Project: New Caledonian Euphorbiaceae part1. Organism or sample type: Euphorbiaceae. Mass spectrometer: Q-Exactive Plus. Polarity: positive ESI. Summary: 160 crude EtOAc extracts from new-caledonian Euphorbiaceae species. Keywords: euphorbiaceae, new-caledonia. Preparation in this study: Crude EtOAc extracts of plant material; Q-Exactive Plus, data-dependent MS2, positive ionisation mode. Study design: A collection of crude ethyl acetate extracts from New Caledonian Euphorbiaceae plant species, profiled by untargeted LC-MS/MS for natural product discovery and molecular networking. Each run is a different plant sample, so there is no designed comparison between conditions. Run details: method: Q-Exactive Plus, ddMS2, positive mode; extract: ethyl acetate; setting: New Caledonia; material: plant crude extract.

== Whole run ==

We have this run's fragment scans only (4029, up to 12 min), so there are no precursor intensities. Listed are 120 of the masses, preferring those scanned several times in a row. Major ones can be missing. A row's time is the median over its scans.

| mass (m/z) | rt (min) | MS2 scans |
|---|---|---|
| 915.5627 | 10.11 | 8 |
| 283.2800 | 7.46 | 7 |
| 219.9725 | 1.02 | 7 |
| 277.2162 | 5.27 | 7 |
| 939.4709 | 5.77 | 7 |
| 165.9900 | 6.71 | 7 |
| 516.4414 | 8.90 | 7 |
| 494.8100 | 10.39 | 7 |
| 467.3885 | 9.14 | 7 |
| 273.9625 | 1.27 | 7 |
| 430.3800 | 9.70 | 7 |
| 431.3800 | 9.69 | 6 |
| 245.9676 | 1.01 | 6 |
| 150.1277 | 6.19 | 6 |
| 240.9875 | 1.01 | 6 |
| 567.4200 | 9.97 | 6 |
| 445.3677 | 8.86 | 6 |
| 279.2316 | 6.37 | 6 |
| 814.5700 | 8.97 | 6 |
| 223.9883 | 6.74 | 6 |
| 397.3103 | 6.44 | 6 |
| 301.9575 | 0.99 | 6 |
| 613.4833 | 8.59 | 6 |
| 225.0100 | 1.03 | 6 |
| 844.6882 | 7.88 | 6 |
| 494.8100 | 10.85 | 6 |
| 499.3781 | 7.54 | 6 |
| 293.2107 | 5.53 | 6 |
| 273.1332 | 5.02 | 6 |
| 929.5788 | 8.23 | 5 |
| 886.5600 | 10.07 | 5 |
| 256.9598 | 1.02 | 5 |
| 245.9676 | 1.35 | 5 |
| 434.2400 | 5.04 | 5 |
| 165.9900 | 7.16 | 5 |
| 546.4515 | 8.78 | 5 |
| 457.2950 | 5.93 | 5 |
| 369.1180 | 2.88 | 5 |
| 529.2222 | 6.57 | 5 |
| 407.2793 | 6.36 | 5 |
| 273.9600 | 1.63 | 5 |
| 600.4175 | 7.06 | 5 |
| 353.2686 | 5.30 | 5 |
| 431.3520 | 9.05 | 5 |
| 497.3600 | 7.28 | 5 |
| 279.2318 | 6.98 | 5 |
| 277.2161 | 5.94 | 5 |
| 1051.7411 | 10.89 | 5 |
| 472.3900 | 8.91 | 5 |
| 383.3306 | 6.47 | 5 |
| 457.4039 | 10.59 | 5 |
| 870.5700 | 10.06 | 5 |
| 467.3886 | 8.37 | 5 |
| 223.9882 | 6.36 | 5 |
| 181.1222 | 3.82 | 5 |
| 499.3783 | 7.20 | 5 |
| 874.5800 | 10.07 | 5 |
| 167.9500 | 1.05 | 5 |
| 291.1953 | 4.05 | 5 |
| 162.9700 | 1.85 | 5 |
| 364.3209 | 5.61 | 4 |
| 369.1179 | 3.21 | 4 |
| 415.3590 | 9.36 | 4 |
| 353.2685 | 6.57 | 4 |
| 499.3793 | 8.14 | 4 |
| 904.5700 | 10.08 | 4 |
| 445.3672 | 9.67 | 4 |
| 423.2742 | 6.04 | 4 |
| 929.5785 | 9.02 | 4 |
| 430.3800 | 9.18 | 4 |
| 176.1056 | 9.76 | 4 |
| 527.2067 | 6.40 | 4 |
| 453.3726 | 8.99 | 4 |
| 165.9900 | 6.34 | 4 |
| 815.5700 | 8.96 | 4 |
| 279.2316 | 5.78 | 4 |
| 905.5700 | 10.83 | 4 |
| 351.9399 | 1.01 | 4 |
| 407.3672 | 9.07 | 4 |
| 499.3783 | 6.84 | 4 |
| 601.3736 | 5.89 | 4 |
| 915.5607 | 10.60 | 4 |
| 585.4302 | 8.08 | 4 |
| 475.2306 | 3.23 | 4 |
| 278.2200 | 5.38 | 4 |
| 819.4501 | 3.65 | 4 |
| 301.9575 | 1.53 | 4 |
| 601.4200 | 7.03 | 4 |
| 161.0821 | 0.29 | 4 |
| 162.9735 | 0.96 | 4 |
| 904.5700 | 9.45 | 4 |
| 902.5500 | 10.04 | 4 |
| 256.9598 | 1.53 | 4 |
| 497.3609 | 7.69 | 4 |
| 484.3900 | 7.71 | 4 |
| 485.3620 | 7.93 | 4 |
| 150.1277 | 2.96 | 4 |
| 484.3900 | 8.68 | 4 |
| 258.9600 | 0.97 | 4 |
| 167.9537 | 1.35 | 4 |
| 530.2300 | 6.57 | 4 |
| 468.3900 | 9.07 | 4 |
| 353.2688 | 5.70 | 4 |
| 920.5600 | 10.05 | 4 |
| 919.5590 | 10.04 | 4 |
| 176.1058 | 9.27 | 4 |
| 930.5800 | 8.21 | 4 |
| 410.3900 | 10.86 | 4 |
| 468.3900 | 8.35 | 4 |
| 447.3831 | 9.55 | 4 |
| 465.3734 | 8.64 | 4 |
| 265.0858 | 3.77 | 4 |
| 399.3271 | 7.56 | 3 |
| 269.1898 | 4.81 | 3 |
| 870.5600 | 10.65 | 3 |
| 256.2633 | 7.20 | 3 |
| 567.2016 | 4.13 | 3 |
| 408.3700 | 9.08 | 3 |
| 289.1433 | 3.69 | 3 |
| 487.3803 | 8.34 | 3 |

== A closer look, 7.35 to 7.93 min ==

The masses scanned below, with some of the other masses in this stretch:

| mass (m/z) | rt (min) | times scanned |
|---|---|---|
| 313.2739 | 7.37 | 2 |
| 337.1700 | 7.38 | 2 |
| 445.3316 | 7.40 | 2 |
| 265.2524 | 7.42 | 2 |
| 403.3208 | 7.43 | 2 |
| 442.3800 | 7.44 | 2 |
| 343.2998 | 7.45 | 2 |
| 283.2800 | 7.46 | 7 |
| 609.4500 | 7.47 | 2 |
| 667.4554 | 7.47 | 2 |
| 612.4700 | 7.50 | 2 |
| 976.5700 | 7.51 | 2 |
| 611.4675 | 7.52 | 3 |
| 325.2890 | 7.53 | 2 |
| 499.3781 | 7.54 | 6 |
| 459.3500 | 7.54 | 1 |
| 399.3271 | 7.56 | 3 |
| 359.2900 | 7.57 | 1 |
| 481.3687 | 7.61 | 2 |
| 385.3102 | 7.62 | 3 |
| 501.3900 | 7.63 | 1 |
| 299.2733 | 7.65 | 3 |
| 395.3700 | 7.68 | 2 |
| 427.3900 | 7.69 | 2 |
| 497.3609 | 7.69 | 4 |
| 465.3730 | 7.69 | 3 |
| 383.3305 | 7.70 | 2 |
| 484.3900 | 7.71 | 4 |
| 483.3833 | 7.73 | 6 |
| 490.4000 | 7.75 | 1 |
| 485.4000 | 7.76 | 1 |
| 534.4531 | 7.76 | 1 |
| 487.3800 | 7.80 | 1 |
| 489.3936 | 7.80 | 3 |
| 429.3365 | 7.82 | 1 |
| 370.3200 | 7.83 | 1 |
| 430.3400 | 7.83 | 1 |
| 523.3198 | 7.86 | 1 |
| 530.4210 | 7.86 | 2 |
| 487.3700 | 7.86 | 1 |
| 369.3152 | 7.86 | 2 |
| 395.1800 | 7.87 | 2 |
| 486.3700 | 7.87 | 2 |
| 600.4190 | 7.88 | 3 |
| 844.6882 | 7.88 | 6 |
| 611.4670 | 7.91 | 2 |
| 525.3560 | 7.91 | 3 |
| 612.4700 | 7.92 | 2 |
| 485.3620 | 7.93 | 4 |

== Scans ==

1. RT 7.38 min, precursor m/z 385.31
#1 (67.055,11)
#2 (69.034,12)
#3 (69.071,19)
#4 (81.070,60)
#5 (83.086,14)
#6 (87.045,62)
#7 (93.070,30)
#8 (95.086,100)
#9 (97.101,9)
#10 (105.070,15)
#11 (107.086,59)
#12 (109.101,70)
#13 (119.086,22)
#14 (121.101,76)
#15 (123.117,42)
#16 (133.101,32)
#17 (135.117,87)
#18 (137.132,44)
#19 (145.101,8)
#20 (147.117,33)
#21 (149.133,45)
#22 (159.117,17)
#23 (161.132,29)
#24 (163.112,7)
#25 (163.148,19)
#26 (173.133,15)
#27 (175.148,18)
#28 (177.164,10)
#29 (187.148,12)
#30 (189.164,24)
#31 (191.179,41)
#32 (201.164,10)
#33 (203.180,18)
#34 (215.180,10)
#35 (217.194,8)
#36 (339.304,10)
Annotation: Level 2: Obeticholic acid | C26H44O4 | [M+H-2H2O]+ | CCC1C(O)C2C3CCC(C(C)CCC(=O)O)C3(C)CCC2C2(C)CCC(O)CC12.
Peaks:
- 67.055: C5H7+
- 81.070: C6H9+
- 83.086: C6H11+
- 93.070: C7H9+
- 95.086: C7H11+
- 97.101: C7H13+
- 105.070: C8H9+
- 107.086: C8H11+
- 109.101: C8H13+
- 119.086: C9H11+
- 123.117: C9H15+
- 137.132: C10H17+
- 149.133: C11H17+
- 161.132: C12H17+
- 163.112: C11H15O+
- 163.148: C12H19+
- 173.133: C13H17+
- 175.148: C13H19+
- 177.164: C13H21+
- 187.148: C14H19+
- 189.164: C14H21+
- 191.179: C14H23+
- 201.164: C15H21+
- 203.180: C15H23+

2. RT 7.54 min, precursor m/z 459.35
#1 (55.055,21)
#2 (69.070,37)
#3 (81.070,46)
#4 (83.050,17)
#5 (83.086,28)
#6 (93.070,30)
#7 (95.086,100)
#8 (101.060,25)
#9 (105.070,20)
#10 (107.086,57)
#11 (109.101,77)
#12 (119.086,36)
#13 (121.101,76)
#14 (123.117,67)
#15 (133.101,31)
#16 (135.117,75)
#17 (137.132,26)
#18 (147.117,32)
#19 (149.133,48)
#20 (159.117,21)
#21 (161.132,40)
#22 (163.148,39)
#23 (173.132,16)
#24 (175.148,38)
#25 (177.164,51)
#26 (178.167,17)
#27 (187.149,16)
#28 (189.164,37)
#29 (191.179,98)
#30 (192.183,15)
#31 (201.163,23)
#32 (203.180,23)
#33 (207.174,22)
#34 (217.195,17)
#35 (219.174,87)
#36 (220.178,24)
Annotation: By mass alone: 173.132 C13H17+, 163.148 C12H19+, 161.132 C12H17+, 149.133 C11H17+, 137.132 C10H17+, 123.117 C9H15+, 119.086 C9H11+, 109.101 C8H13+, 107.086 C8H11+, 105.070 C8H9+, 101.060 C5H9O2+, 95.086 C7H11+, 93.070 C7H9+, 83.086 C6H11+, 83.050 C5H7O+, 81.070 C6H9+, 69.070 C5H9+, 55.055 C4H7+.

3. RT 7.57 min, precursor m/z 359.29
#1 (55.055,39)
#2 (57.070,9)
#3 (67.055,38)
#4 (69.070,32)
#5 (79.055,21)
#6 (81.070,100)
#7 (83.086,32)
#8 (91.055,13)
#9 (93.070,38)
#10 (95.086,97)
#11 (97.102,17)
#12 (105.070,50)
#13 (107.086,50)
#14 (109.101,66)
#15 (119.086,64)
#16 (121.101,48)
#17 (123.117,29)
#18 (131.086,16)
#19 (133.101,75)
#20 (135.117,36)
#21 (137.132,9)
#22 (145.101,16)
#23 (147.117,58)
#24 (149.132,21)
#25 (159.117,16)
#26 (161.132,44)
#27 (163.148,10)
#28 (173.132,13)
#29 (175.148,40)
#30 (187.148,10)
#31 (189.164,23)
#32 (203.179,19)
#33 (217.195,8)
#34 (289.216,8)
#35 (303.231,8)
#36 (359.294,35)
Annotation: By mass alone: 163.148 C12H19+, 149.132 C11H17+, 137.132 C10H17+, 131.086 C10H11+, 123.117 C9H15+, 119.086 C9H11+, 109.101 C8H13+, 107.086 C8H11+, 105.070 C8H9+, 97.102 C7H13+, 95.086 C7H11+, 93.070 C7H9+, 91.055 C7H7+, 83.086 C6H11+, 81.070 C6H9+, 79.055 C6H7+, 69.070 C5H9+, 67.055 C5H7+, 57.070 C4H9+, 55.055 C4H7+.

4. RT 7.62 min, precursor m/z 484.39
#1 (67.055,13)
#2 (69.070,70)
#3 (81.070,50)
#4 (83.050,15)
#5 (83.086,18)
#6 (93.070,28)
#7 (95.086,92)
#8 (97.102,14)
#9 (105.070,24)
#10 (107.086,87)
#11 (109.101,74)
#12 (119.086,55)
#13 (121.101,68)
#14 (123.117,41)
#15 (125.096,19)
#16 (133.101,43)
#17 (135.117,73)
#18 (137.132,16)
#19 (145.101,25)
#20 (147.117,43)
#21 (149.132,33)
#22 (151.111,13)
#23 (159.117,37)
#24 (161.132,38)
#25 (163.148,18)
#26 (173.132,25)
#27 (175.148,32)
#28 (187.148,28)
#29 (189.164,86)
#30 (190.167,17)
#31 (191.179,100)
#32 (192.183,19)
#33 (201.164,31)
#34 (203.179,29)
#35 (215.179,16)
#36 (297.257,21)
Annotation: By mass alone: 173.132 C13H17+, 163.148 C12H19+, 161.132 C12H17+, 149.132 C11H17+, 137.132 C10H17+, 125.096 C8H13O+, 123.117 C9H15+, 119.086 C9H11+, 109.101 C8H13+, 107.086 C8H11+, 105.070 C8H9+, 97.102 C7H13+, 95.086 C7H11+, 93.070 C7H9+, 83.086 C6H11+, 83.050 C5H7O+, 81.070 C6H9+, 69.070 C5H9+, 67.055 C5H7+.

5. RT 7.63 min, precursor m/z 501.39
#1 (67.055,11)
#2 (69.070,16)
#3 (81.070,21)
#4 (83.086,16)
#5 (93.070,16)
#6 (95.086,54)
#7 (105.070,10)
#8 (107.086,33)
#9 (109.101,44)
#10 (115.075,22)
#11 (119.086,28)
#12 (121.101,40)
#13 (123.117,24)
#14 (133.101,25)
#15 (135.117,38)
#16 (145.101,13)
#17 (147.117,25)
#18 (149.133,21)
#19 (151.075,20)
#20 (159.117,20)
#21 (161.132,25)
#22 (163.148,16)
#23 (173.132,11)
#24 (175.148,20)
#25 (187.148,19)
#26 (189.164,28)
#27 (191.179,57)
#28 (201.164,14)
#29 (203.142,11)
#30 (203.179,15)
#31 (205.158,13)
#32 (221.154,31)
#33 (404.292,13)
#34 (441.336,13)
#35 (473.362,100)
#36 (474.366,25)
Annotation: By mass alone: 173.132 C13H17+, 163.148 C12H19+, 161.132 C12H17+, 149.133 C11H17+, 123.117 C9H15+, 119.086 C9H11+, 115.075 C6H11O2+, 109.101 C8H13+, 107.086 C8H11+, 105.070 C8H9+, 95.086 C7H11+, 93.070 C7H9+, 83.086 C6H11+, 81.070 C6H9+, 69.070 C5H9+, 67.055 C5H7+.

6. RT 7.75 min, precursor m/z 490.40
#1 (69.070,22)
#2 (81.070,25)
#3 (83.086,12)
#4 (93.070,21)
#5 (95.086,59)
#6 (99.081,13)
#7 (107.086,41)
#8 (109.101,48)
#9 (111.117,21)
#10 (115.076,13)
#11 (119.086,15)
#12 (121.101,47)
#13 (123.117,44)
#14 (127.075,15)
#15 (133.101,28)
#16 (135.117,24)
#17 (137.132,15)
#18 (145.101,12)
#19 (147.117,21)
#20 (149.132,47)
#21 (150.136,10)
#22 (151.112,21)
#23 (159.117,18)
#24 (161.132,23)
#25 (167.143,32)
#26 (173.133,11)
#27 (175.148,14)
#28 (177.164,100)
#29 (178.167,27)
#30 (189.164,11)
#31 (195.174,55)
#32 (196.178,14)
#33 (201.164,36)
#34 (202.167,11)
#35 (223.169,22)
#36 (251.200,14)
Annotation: By mass alone: 173.133 C13H17+, 167.143 C11H19O+, 161.132 C12H17+, 151.112 C10H15O+, 149.132 C11H17+, 137.132 C10H17+, 127.075 C7H11O2+, 123.117 C9H15+, 119.086 C9H11+, 115.076 C6H11O2+, 111.117 C8H15+, 109.101 C8H13+, 107.086 C8H11+, 99.081 C6H11O+, 95.086 C7H11+, 93.070 C7H9+, 83.086 C6H11+, 81.070 C6H9+, 69.070 C5H9+.

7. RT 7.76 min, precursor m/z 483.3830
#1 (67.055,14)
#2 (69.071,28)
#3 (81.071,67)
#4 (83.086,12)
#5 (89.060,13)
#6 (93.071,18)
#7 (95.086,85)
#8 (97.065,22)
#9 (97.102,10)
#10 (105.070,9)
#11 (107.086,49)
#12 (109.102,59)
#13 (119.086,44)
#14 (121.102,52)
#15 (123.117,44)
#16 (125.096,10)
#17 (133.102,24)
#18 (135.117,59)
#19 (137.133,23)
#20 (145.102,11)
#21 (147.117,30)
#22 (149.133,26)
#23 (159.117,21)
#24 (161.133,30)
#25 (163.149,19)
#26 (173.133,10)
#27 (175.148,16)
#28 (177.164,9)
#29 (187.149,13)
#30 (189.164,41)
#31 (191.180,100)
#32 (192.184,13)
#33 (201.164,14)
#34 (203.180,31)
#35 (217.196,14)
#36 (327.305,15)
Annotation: Level 4: C32H50O3 | [M+H]+.
Peaks:
- 67.055: C5H7+
- 69.071: C5H9+
- 81.071: C6H9+
- 83.086: C6H11+
- 93.071: C7H9+
- 95.086: C7H11+
- 97.065: C6H9O+
- 97.102: C7H13+
- 105.070: C8H9+
- 107.086: C8H11+
- 109.102: C8H13+
- 119.086: C9H11+
- 123.117: C9H15+
- 125.096: C8H13O+
- 137.133: C10H17+
- 149.133: C11H17+
- 161.133: C12H17+
- 163.149: C12H19+
- 173.133: C13H17+
- 175.148: C13H19+
- 177.164: C13H21+
- 187.149: C14H19+
- 189.164: C14H21+
- 191.180: C14H23+
- 201.164: C15H21+
- 203.180: C15H23+
- 217.196: C16H25+
- 327.305: C24H39+

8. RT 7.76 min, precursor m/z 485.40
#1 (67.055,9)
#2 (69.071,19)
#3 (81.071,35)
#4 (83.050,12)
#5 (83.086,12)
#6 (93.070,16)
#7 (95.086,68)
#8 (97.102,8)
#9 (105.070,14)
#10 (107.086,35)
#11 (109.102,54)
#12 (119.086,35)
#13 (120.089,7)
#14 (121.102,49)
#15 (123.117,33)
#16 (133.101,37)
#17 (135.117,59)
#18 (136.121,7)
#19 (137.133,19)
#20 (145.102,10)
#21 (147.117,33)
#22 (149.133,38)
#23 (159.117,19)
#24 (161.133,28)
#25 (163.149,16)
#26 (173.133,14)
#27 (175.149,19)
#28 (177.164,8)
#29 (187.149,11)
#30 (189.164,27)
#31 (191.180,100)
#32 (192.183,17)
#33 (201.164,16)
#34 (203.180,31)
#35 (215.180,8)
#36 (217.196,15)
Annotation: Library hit: 4,5,9,9,13,20,20-heptamethyl-24-oxahexacyclo[17.3.2.0<1,18>.0<4,17>.0<5,14>.0< 8,13>]tetracos-10-yl acetate; C32H52O3; [M+H]+; CC(=O)OC1CCC2(C)C(CCC3(C)C2CCC2C4C5OCC4(CCC5(C)C)CCC23C)C1(C)C.
Peaks:
- 67.055: C5H7+
- 69.071: C5H9+
- 81.071: C6H9+
- 83.086: C6H11+
- 93.070: C7H9+
- 95.086: C7H11+
- 97.102: C7H13+
- 105.070: C8H9+
- 107.086: C8H11+
- 109.102: C8H13+
- 119.086: C9H11+
- 123.117: C9H15+
- 137.133: C10H17+
- 149.133: C11H17+
- 161.133: C12H17+
- 163.149: C12H19+
- 175.149: C13H19+
- 177.164: C13H21+
- 187.149: C14H19+
- 189.164: C14H21+
- 191.180: C14H23+
- 201.164: C15H21+
- 203.180: C15H23+
- 215.180: C16H23+
- 217.196: C16H25+

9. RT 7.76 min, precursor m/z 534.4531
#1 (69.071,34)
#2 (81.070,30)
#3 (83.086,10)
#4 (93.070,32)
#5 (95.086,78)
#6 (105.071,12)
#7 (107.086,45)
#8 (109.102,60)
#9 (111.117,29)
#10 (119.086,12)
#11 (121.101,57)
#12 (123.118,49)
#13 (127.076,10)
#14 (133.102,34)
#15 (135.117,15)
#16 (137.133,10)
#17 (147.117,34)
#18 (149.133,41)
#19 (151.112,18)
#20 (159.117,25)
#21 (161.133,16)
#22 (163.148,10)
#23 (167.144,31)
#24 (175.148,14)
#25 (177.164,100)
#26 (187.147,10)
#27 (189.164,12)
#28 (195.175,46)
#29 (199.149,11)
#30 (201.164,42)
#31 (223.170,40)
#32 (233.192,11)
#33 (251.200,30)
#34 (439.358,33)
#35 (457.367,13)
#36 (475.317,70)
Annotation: By mass alone: 167.144 C11H19O+, 163.148 C12H19+, 161.133 C12H17+, 151.112 C10H15O+, 149.133 C11H17+, 127.076 C7H11O2+, 123.118 C9H15+, 119.086 C9H11+, 111.117 C8H15+, 109.102 C8H13+, 107.086 C8H11+, 95.086 C7H11+, 93.070 C7H9+, 83.086 C6H11+, 81.070 C6H9+, 69.071 C5H9+.

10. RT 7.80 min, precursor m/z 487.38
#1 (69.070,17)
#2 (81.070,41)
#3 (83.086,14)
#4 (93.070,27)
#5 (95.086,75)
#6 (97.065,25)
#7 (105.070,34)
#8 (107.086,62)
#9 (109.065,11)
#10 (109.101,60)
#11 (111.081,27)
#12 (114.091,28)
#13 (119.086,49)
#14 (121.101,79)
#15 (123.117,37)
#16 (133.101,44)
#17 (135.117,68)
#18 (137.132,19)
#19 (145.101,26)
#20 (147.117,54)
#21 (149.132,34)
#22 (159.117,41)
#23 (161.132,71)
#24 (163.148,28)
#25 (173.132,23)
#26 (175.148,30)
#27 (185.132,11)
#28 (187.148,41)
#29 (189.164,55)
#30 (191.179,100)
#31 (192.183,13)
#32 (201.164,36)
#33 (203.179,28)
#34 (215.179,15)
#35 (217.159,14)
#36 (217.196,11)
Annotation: By mass alone: 173.132 C13H17+, 163.148 C12H19+, 161.132 C12H17+, 149.132 C11H17+, 137.132 C10H17+, 123.117 C9H15+, 119.086 C9H11+, 114.091 C6H12NO+, 111.081 C7H11O+, 109.101 C8H13+, 109.065 C7H9O+, 107.086 C8H11+, 105.070 C8H9+, 97.065 C6H9O+, 95.086 C7H11+, 93.070 C7H9+, 83.086 C6H11+, 81.070 C6H9+, 69.070 C5H9+.

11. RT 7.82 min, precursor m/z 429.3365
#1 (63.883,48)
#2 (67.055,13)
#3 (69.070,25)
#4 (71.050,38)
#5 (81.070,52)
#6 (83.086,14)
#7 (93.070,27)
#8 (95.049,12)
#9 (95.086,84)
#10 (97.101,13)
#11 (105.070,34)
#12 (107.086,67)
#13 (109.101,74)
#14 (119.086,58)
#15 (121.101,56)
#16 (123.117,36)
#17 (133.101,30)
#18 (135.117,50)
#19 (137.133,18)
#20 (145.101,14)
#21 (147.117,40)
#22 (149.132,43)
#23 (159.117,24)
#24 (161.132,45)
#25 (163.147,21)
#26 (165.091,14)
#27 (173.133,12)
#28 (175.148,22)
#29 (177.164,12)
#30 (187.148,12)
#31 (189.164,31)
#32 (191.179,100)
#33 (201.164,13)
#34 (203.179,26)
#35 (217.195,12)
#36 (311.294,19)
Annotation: Ion C28H45O3+; neutral C28H44O3, RDBE 7; structure open.
Peaks:
- 67.055: C5H7+
- 69.070: C5H9+
- 71.050: C4H7O+
- 81.070: C6H9+
- 83.086: C6H11+
- 93.070: C7H9+
- 95.049: C6H7O+
- 95.086: C7H11+
- 97.101: C7H13+
- 105.070: C8H9+
- 107.086: C8H11+
- 109.101: C8H13+
- 119.086: C9H11+
- 123.117: C9H15+
- 137.133: C10H17+
- 149.132: C11H17+
- 161.132: C12H17+
- 163.147: C12H19+
- 165.091: C10H13O2+
- 173.133: C13H17+
- 175.148: C13H19+
- 177.164: C13H21+
- 187.148: C14H19+
- 189.164: C14H21+
- 191.179: C14H23+
- 201.164: C15H21+
- 203.179: C15H23+
- 217.195: C16H25+
- 311.294: C20H39O2+

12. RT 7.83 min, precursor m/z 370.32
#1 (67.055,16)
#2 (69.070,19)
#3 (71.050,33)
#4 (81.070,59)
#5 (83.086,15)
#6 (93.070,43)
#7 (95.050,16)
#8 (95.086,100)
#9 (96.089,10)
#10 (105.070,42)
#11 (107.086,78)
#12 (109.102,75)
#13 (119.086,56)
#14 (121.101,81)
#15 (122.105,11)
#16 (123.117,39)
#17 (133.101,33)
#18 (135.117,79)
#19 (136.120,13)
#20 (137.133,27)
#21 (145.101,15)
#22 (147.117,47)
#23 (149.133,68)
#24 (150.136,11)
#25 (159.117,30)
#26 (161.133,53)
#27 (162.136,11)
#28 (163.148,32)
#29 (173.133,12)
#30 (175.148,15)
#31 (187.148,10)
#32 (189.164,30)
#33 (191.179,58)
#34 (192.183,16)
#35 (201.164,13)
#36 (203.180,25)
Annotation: By mass alone: 173.133 C13H17+, 163.148 C12H19+, 161.133 C12H17+, 149.133 C11H17+, 137.133 C10H17+, 123.117 C9H15+, 119.086 C9H11+, 109.102 C8H13+, 107.086 C8H11+, 105.070 C8H9+, 95.086 C7H11+, 95.050 C6H7O+, 93.070 C7H9+, 83.086 C6H11+, 81.070 C6H9+, 71.050 C4H7O+, 69.070 C5H9+, 67.055 C5H7+.

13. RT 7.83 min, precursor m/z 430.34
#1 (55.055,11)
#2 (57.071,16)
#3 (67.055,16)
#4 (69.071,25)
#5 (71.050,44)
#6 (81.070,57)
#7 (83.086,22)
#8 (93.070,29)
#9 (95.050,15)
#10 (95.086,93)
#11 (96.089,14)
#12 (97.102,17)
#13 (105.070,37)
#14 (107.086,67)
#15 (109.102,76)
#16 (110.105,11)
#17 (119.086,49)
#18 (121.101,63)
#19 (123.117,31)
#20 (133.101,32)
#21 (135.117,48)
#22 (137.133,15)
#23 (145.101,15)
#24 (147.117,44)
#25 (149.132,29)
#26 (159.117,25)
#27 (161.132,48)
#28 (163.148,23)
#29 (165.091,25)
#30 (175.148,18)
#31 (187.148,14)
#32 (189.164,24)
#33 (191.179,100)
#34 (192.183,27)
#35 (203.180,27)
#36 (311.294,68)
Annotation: Ion C28H45O3+, likely [M+H]+ of C28H44O3; structure open. What was isolated is the M+1 isotope of that ion. Estimated probability 0.75.

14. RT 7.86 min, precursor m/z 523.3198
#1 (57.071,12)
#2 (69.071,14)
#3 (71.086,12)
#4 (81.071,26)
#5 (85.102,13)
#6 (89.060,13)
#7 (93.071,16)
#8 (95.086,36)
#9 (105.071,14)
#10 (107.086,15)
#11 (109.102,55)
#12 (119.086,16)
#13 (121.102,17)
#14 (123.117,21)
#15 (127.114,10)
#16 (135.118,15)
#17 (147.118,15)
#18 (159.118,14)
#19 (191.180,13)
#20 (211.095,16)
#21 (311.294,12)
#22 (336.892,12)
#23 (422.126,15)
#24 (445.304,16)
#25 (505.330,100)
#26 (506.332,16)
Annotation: By mass alone: 123.117 C9H15+, 119.086 C9H11+, 105.071 C8H9+, 95.086 C7H11+, 89.060 C4H9O2+.

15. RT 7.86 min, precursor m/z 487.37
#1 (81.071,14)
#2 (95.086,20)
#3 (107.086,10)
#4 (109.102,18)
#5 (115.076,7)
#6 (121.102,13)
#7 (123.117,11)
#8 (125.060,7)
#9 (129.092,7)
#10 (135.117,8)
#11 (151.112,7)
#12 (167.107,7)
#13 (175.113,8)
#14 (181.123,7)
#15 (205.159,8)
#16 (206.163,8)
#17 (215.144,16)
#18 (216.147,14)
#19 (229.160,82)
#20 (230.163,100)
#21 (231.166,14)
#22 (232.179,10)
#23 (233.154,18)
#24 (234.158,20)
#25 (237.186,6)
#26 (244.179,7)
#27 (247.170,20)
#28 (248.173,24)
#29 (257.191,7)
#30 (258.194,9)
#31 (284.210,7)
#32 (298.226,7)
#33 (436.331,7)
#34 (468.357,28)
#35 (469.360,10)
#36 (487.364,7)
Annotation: By mass alone: 167.107 C10H15O2+, 151.112 C10H15O+, 129.092 C7H13O2+, 125.060 C7H9O2+, 123.117 C9H15+, 115.076 C6H11O2+, 109.102 C8H13+, 107.086 C8H11+, 95.086 C7H11+.

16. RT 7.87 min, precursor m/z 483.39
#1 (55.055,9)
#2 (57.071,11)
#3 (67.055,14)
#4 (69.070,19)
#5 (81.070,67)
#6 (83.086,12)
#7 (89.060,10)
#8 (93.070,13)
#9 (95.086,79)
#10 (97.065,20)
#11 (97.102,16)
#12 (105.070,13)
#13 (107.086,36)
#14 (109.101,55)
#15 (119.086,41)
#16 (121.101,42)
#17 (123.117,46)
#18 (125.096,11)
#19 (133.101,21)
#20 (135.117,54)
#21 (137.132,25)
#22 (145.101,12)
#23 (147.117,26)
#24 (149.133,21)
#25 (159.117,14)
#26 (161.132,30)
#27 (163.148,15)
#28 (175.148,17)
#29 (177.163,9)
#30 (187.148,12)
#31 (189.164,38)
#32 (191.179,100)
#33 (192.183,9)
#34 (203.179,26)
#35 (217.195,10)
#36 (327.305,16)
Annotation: By mass alone: 163.148 C12H19+, 161.132 C12H17+, 149.133 C11H17+, 137.132 C10H17+, 125.096 C8H13O+, 123.117 C9H15+, 119.086 C9H11+, 109.101 C8H13+, 107.086 C8H11+, 105.070 C8H9+, 97.102 C7H13+, 97.065 C6H9O+, 95.086 C7H11+, 93.070 C7H9+, 89.060 C4H9O2+, 83.086 C6H11+, 81.070 C6H9+, 69.070 C5H9+, 67.055 C5H7+, 57.071 C4H9+, 55.055 C4H7+.

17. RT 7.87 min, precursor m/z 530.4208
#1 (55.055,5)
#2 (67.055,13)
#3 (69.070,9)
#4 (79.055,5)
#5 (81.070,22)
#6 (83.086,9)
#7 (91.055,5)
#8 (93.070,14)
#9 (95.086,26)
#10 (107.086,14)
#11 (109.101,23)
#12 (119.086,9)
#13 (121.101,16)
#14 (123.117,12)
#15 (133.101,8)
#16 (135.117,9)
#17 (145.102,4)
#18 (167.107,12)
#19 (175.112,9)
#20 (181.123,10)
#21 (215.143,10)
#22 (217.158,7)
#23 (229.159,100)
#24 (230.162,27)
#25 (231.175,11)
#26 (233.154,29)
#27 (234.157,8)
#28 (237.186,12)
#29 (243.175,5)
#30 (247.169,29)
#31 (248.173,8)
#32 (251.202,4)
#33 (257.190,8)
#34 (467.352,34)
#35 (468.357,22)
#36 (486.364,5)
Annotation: By mass alone: 123.117 C9H15+, 119.086 C9H11+, 109.101 C8H13+, 107.086 C8H11+, 95.086 C7H11+, 93.070 C7H9+, 83.086 C6H11+, 81.070 C6H9+, 69.070 C5H9+, 67.055 C5H7+.

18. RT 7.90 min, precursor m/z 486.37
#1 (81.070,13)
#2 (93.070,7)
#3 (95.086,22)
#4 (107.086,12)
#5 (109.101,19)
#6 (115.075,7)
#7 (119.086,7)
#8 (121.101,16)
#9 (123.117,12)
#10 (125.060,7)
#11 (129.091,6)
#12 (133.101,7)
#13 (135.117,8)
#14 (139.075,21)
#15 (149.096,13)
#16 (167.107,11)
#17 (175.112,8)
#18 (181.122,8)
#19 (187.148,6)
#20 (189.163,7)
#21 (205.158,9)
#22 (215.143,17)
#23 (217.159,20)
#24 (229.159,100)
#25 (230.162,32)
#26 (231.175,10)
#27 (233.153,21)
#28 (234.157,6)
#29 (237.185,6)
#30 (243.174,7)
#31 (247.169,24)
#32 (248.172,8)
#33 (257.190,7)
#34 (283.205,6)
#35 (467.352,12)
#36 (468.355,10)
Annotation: By mass alone: 149.096 C10H13O+, 129.091 C7H13O2+, 125.060 C7H9O2+, 123.117 C9H15+, 119.086 C9H11+, 115.075 C6H11O2+, 109.101 C8H13+, 107.086 C8H11+, 95.086 C7H11+, 93.070 C7H9+, 81.070 C6H9+.

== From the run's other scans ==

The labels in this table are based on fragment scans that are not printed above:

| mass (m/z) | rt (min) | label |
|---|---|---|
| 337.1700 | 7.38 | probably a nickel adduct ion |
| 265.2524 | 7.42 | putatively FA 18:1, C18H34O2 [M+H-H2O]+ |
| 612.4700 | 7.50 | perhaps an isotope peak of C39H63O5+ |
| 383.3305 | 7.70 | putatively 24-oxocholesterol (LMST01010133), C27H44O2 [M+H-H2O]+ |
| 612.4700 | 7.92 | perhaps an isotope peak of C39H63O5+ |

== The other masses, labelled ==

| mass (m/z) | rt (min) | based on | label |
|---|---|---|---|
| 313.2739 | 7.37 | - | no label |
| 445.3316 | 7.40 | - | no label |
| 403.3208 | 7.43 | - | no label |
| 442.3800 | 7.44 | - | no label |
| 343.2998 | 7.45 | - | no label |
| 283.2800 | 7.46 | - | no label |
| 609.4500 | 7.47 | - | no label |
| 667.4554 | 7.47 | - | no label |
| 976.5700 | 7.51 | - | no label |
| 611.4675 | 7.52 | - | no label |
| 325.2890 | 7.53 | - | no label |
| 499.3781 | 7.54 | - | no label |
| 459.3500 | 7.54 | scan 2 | no label |
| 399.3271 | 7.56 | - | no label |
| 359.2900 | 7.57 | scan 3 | no label |
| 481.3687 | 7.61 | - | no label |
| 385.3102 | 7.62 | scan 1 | putatively Obeticholic acid, C26H44O4 [M+H-2H2O]+, though it lies in a PEG-type series |
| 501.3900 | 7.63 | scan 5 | no label |
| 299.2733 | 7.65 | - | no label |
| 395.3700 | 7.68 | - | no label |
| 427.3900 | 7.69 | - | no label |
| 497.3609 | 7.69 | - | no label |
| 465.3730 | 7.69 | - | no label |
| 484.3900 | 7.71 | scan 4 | no label |
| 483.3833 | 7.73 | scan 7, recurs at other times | probably C32H50O3 [M+H]+ (perhaps background, or a peak's tail) |
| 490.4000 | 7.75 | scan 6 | no label |
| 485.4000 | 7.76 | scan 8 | putatively 4,5,9,9,13,20,20-heptamethyl-24-oxahexacyclo[17.3.2.0<1,18>.0<4,17>.0<5,14>.0< 8,13>]tetracos-10-yl acetate, C32H52O3 [M+H]+ |
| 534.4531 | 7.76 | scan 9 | no label |
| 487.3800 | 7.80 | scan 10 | no label |
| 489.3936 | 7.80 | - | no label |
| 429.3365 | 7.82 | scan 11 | C28H45O3+, in a PEG-type series, so probably a contaminant |
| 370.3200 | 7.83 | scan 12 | no label |
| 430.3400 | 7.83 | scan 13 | perhaps an isotope peak of C28H45O3+ |
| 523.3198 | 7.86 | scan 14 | no label |
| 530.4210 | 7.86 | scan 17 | no label |
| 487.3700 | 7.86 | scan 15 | no label |
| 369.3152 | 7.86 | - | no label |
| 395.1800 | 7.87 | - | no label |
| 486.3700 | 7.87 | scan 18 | no label |
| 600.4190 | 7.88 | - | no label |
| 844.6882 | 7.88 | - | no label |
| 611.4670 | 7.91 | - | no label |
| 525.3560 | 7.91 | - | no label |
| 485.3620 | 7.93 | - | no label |